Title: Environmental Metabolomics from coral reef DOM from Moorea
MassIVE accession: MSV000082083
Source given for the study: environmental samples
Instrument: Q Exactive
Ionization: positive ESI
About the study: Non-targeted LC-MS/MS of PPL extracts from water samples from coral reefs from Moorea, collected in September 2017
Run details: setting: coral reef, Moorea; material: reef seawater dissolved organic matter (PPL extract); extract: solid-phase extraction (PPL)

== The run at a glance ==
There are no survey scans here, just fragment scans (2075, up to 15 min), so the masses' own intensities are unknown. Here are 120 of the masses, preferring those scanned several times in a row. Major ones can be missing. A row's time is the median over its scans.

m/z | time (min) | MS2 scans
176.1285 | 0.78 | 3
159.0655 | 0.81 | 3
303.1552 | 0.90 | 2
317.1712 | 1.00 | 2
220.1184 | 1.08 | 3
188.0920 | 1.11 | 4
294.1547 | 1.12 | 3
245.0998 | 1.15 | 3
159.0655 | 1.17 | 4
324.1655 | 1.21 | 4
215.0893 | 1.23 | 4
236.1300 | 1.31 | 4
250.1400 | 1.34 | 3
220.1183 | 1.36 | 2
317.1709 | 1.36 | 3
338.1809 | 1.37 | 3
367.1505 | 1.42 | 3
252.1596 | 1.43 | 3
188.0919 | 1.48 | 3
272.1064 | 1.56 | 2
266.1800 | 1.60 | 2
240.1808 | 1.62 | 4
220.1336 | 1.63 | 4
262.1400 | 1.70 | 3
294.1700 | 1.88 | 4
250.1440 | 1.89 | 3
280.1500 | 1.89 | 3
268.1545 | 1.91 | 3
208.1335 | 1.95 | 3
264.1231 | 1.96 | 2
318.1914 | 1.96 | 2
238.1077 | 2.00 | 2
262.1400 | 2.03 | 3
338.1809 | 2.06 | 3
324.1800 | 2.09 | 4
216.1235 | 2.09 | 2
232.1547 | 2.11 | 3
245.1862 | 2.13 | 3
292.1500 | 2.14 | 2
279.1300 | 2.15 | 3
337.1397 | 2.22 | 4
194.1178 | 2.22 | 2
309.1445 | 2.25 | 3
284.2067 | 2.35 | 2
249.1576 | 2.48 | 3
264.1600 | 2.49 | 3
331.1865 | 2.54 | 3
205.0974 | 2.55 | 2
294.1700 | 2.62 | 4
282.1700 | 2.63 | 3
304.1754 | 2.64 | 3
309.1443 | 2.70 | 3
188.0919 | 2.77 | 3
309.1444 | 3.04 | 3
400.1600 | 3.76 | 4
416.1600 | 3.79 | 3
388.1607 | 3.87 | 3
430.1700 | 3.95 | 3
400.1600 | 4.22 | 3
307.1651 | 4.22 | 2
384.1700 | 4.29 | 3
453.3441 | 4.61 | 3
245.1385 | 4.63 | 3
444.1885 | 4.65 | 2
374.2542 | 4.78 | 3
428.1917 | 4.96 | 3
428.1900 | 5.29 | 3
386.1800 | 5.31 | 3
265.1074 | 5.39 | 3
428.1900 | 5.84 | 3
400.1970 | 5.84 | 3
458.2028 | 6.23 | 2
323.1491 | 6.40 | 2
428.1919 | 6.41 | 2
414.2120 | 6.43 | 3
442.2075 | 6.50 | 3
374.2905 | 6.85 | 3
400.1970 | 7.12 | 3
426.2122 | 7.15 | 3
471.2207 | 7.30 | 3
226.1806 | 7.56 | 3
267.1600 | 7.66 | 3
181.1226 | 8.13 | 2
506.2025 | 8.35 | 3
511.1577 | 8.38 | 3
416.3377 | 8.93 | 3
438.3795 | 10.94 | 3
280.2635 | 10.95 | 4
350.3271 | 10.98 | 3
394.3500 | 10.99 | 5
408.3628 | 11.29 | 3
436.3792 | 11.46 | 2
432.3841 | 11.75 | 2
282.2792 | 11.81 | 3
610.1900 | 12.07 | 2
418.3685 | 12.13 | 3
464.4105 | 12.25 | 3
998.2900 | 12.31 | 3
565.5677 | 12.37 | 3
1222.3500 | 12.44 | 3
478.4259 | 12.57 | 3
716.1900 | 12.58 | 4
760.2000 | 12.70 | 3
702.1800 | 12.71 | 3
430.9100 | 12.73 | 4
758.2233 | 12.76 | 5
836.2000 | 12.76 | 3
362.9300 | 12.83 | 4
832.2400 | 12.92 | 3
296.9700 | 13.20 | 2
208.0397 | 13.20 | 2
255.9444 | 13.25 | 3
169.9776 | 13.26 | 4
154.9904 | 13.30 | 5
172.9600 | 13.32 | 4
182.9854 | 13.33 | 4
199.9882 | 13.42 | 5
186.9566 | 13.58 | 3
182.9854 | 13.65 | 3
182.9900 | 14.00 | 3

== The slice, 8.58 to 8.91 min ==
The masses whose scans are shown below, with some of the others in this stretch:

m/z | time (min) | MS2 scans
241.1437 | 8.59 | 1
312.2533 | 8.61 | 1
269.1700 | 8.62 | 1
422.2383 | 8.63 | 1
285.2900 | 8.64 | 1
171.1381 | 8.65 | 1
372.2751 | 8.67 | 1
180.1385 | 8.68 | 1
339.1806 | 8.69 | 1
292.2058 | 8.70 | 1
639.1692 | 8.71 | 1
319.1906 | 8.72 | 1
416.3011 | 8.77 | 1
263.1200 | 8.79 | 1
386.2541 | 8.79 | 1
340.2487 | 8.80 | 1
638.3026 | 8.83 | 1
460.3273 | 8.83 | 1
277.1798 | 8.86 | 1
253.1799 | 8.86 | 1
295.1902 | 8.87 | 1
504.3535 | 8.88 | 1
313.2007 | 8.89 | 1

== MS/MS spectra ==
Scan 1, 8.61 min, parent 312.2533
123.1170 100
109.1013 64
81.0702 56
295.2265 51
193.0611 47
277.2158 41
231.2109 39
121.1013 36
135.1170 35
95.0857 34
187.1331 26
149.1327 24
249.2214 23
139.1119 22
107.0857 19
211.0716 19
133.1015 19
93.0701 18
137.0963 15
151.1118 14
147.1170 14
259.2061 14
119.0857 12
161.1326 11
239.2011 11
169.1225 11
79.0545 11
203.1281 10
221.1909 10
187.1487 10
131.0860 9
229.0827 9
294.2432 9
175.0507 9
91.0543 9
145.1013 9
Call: Composition C18H34NO3+; not identified further. (p = 1.00).
Peak formulas, by exact mass: 295.2265 C18H31O3+; 294.2432 C18H32NO2+; 277.2158 C18H29O2+; 259.2061 C18H27O+; 249.2214 C17H29O+; 239.2011 C15H27O2+; 231.2109 C17H27+; 221.1909 C15H25O+; 187.1331 C10H19O3+; 169.1225 C10H17O2+; 161.1326 C12H17+; 151.1118 C10H15O+; 149.1327 C11H17+; 147.1170 C11H15+; 145.1013 C11H13+; 139.1119 C9H15O+; 137.0963 C9H13O+; 135.1170 C10H15+; 133.1015 C10H13+; 131.0860 C10H11+; 123.1170 C9H15+; 121.1013 C9H13+; 119.0857 C9H11+; 109.1013 C8H13+; 107.0857 C8H11+; 95.0857 C7H11+; 93.0701 C7H9+; 91.0543 C7H7+; 81.0702 C6H9+; 79.0545 C6H7+

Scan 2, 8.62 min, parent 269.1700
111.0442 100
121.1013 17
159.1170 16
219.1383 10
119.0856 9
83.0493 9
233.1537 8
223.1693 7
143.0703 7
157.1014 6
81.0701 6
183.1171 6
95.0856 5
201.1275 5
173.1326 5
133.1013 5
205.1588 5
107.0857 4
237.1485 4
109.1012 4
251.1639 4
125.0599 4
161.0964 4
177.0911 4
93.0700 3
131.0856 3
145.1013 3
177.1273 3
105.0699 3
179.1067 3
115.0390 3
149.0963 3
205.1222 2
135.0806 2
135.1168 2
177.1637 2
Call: Small ions: 133.1013 C10H13+, 121.1013 C9H13+, 119.0856 C9H11+, 95.0856 C7H11+, 83.0493 C5H7O+, 81.0701 C6H9+.

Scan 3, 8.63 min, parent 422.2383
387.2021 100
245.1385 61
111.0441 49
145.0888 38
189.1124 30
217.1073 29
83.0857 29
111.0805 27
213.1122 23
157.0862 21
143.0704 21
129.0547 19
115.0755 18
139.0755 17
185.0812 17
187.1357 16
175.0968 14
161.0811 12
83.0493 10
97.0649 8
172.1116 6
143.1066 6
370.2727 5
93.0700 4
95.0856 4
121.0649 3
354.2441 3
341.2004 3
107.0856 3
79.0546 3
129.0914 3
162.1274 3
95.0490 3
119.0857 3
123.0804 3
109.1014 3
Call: Composition C19H36NO9+; not identified further. (p = 1.00).
Peak formulas, by exact mass: 387.2021 C19H31O8+; 245.1385 C12H21O5+; 217.1073 C10H17O5+; 213.1122 C11H17O4+; 189.1124 C9H17O4+; 187.1357 C13H17N+•; 185.0812 C9H13O4+; 175.0968 C8H15O4+; 172.1116 C12H14N+; 161.0811 C7H13O4+; 157.0862 C8H13O3+; 143.1066 C8H15O2+; 143.0704 C7H11O3+; 139.0755 C8H11O2+; 129.0547 C6H9O3+; 115.0755 C6H11O2+; 111.0805 C7H11O+; 111.0441 C6H7O2+; 97.0649 C6H9O+; 95.0856 C7H11+; 93.0700 C7H9+; 83.0857 C6H11+; 83.0493 C5H7O+

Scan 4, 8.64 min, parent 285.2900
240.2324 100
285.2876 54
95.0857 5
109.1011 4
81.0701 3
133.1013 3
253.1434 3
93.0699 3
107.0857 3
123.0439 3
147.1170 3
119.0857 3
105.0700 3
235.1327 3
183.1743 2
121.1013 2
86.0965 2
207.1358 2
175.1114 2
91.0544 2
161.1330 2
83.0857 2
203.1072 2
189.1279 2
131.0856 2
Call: [M+H]+ of C17H36N2O; probably N-[3-(Dimethylamino)propyl]dodecanamide, CCCCCCCCCCCC(=O)NCCCN(C)C or a near isomer. (p = 0.75).
Peak formulas, by exact mass: 285.2876 precursor; 240.2324 C15H30NO+; 109.1011 C8H13+; 95.0857 C7H11+

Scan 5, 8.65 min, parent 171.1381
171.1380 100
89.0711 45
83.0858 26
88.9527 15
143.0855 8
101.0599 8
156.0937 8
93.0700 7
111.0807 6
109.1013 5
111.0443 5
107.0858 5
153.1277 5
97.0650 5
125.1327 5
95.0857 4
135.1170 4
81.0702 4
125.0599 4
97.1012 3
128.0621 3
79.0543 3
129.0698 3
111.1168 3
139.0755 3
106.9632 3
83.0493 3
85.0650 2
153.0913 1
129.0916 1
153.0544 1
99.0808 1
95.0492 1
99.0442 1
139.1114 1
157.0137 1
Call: Likely formula C10H18O2 ([M+H]+, ion C10H19O2+).

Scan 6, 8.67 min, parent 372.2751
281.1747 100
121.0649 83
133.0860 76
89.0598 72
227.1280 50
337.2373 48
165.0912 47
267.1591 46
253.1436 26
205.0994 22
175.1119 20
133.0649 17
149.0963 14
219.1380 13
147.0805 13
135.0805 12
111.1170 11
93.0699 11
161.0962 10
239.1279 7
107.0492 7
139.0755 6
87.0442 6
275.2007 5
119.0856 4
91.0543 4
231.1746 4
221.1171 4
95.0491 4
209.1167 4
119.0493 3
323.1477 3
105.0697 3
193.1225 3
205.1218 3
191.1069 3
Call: Likely formula C20H34O5 ([M+NH4]+, ion C20H38NO5+). (p = 0.97).
Peak formulas, by exact mass: 337.2373 C20H33O4+; 275.2007 C18H27O2+; 227.1280 C12H19O4+; 175.1119 C12H15O+; 165.0912 C10H13O2+; 161.0962 C11H13O+; 149.0963 C10H13O+; 147.0805 C10H11O+; 139.0755 C8H11O2+; 135.0805 C9H11O+; 133.0649 C9H9O+; 121.0649 C8H9O+; 119.0856 C9H11+; 111.1170 C8H15+; 107.0492 C7H7O+; 93.0699 C7H9+; 87.0442 C4H7O2+

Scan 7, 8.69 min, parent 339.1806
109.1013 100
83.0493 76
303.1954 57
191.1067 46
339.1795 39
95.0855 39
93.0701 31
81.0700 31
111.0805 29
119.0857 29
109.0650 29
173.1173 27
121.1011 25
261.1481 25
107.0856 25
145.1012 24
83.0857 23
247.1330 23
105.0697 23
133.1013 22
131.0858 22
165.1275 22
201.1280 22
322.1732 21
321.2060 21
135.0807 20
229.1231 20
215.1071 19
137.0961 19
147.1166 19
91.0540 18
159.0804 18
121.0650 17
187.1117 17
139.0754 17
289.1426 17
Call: Ion formula probably C18H27O6+. (p = 0.81).
Peak formulas, by exact mass: 339.1795 precursor; 261.1481 C16H21O3+; 247.1330 C15H19O3+; 229.1231 C15H17O2+; 201.1280 C14H17O+; 191.1067 C12H15O2+; 187.1117 C13H15O+; 173.1173 C9H17O3+; 165.1275 C11H17O+; 159.0804 C11H11O+; 147.1166 C11H15+; 145.1012 C11H13+; 139.0754 C8H11O2+; 137.0961 C9H13O+; 135.0807 C9H11O+; 133.1013 C10H13+; 131.0858 C10H11+; 121.1011 C9H13+; 121.0650 C8H9O+; 119.0857 C9H11+; 111.0805 C7H11O+; 109.1013 C8H13+; 109.0650 C7H9O+; 107.0856 C8H11+; 105.0697 C8H9+; 95.0855 C7H11+; 93.0701 C7H9+; 91.0540 C7H7+; 83.0857 C6H11+; 83.0493 C5H7O+; 81.0700 C6H9+

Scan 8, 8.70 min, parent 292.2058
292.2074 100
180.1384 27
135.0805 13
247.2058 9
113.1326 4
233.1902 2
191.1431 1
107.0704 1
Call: Small ions: 113.1326 C8H17+.

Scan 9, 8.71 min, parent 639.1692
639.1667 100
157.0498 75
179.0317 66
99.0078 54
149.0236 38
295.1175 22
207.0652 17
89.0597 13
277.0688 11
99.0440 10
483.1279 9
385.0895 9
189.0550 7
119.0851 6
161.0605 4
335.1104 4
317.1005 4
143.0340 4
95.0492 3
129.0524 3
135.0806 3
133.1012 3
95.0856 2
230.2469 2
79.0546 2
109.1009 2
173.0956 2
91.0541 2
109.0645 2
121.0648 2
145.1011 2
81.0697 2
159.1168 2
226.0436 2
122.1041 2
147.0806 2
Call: Tentative formulas, best first: C30H32NaO14+, score 0.47. Small ions: 157.0498 C7H9O4+, 99.0440 C5H7O2+, 99.0078 C4H3O3+, 89.0597 C4H9O2+. Often a marker: 89.0597 (polyethylene glycol unit); isomers are possible.

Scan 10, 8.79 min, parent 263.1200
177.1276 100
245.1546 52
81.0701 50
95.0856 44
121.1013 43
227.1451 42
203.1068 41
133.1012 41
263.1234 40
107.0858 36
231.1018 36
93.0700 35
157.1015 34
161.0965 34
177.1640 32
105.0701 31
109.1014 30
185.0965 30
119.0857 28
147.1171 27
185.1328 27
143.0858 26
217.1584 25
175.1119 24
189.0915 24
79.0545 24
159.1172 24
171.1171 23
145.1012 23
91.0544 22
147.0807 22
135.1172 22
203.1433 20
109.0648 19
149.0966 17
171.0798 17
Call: Small ions: 171.1171 C13H15+, 159.1172 C12H15+, 157.1015 C12H13+, 149.0966 C10H13O+, 147.1171 C11H15+, 145.1012 C11H13+, 143.0858 C11H11+, 135.1172 C10H15+, 133.1012 C10H13+, 121.1013 C9H13+, 119.0857 C9H11+, 109.1014 C8H13+, 109.0648 C7H9O+, 107.0858 C8H11+, 105.0701 C8H9+, 95.0856 C7H11+, 93.0700 C7H9+, 91.0544 C7H7+, 81.0701 C6H9+, 79.0545 C6H7+. Often a marker: 91.0544 (benzyl or tropylium); isomers are possible.

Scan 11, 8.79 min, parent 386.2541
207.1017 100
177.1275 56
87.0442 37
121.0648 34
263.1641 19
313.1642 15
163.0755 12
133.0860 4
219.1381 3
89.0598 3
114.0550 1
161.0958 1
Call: Likely Cc1cc(CCC(=O)OCCOCCOCCO)cc(C(C)(C)C)c1O (C20H32O6, [M+NH4]+). (p = 0.80). Likely class: Benzene and substituted derivatives.
Candidates for C20H32O6 [M+NH4]+, with the chance of each: Cc1cc(CCC(=O)OCCOCCOCCO)cc(C(C)(C)C)c1O: 0.80; not listed: 0.20
Peak formulas, by exact mass: 313.1642 C16H25O6+; 207.1017 C12H15O3+; 177.1275 C12H17O+; 163.0755 C10H11O2+; 121.0648 C8H9O+; 87.0442 C4H7O2+

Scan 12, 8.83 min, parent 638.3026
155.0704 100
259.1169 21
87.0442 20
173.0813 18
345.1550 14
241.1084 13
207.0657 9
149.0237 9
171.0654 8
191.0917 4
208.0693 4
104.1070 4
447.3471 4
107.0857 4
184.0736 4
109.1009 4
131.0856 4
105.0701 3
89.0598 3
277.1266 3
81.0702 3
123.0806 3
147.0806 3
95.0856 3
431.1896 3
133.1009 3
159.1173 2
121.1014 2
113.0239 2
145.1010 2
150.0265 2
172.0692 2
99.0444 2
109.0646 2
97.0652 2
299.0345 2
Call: Likely CC(O)CC(=O)OC(C)CC(=O)OC(C)CC(=O)OC(C)CC(=O)OC(C)CC(=O)OC(C)CC(=O)OC(C)CC(=O)O (C28H44O15, [M+NH4]+). (p = 0.72). Likely class: Carboxylic acids and derivatives.
Candidates for C28H44O15 [M+NH4]+, with the chance of each: CC(O)CC(=O)OC(C)CC(=O)OC(C)CC(=O)OC(C)CC(=O)OC(C)CC(=O)OC(C)CC(=O)OC(C)CC(=O)O: 0.72; not listed: 0.28
Peak formulas, by exact mass: 345.1550 C16H25O8+; 259.1169 C12H19O6+; 207.0657 C11H11O4+; 191.0917 C8H15O5+; 173.0813 C8H13O4+; 171.0654 C8H11O4+; 155.0704 C8H11O3+; 149.0237 C8H5O3+; 87.0442 C4H7O2+

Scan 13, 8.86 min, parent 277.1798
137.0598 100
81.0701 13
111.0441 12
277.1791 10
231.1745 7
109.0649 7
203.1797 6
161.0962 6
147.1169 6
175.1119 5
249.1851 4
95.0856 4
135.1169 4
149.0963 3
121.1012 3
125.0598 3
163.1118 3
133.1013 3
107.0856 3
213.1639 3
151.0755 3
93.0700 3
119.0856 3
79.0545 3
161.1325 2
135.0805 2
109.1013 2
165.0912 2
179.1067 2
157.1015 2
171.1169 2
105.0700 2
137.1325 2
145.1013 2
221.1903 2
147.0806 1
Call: Composition C17H25O3+; not identified further. (p = 1.00).
Peak formulas, by exact mass: 277.1791 precursor; 249.1851 C16H25O2+; 231.1745 C16H23O+; 203.1797 C15H23+; 175.1119 C12H15O+; 161.0962 C11H13O+; 147.1169 C11H15+; 137.0598 C8H9O2+; 111.0441 C6H7O2+; 109.0649 C7H9O+; 95.0856 C7H11+; 81.0701 C6H9+

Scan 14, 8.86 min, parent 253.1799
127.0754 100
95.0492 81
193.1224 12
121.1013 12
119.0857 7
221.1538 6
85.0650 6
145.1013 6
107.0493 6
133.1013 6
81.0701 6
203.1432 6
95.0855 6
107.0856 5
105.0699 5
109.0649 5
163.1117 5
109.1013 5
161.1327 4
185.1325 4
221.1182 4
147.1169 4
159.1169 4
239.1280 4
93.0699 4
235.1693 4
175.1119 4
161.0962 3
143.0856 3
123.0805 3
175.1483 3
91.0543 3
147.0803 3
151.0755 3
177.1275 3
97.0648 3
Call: Likely formula C15H24O3 ([M+H]+, ion C15H25O3+). (p = 0.90).
Peak formulas, by exact mass: 221.1538 C14H21O2+; 203.1432 C14H19O+; 193.1224 C12H17O2+; 185.1325 C14H17+; 163.1117 C11H15O+; 161.1327 C12H17+; 159.1169 C12H15+; 147.1169 C11H15+; 133.1013 C10H13+; 127.0754 C7H11O2+; 121.1013 C9H13+; 119.0857 C9H11+; 109.1013 C8H13+; 109.0649 C7H9O+; 107.0856 C8H11+; 107.0493 C7H7O+; 105.0699 C8H9+; 95.0855 C7H11+; 95.0492 C6H7O+; 93.0699 C7H9+; 85.0650 C5H9O+; 81.0701 C6H9+

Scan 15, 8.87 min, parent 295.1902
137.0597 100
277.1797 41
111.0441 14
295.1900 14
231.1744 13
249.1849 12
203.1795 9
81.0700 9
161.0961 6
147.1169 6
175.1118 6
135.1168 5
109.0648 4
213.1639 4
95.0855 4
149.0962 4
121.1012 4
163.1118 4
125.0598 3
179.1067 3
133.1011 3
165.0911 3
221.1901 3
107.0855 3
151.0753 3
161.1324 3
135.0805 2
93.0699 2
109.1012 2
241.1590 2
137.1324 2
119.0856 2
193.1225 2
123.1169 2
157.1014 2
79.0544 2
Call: Composition C17H27O4+; not identified further. (p = 0.99).
Peak formulas, by exact mass: 295.1900 precursor; 277.1797 C17H25O3+; 249.1849 C16H25O2+; 231.1744 C16H23O+; 213.1639 C16H21+; 203.1795 C15H23+; 175.1118 C12H15O+; 161.0961 C11H13O+; 147.1169 C11H15+; 137.0597 C8H9O2+; 135.1168 C10H15+; 111.0441 C6H7O2+; 109.0648 C7H9O+; 81.0700 C6H9+

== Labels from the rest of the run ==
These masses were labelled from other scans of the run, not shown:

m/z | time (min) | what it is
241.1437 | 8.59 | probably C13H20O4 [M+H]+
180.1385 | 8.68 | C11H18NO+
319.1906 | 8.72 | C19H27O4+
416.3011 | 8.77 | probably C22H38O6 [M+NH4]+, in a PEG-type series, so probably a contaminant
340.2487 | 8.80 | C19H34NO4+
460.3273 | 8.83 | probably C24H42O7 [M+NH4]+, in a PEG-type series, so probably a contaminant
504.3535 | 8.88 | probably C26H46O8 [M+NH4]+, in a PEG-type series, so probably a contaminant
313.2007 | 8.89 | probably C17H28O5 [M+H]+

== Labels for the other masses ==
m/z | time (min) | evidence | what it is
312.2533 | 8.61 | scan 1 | C18H34NO3+
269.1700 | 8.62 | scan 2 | unlabelled
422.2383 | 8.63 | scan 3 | C19H36NO9+
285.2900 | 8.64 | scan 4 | likely N-[3-(Dimethylamino)propyl]dodecanamide or an isomer, C17H36N2O [M+H]+, usually a lab contaminant
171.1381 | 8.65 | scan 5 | probably C10H18O2 [M+H]+
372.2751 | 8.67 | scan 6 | probably C20H34O5 [M+NH4]+, in a PEG-type series, so probably a contaminant
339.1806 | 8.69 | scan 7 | tentatively C18H27O6+
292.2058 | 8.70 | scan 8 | unlabelled
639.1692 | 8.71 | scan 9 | unlabelled
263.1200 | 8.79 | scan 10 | unlabelled
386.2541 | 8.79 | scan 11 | likely Cc1cc(CCC(=O)OCCOCCOCCO)cc(C(C)(C)C)c1O, C20H32O6 [M+NH4]+, usually a lab contaminant
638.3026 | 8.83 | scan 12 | likely CC(O)CC(=O)OC(C)CC(=O)OC(C)CC(=O)OC(C)CC(=O)OC(C)CC(=O)OC(C)CC(=O)OC(C)CC(=O)O, C28H44O15 [M+NH4]+, usually a lab contaminant
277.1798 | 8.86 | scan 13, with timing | probably [M+H-2H2O]+ of the molecule that gives 313.2007 (C17H28O5)
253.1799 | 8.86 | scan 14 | probably C15H24O3 [M+H]+
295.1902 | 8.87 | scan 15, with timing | probably [M+H-H2O]+ of the molecule that gives 313.2007 (C17H28O5)

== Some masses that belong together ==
- At 8.89 min, 3 masses probably come from one molecule, C17H28O5: 313.2007 [M+H]+, 295.1902 [M+H-H2O]+ and 277.1798 [M+H-2H2O]+.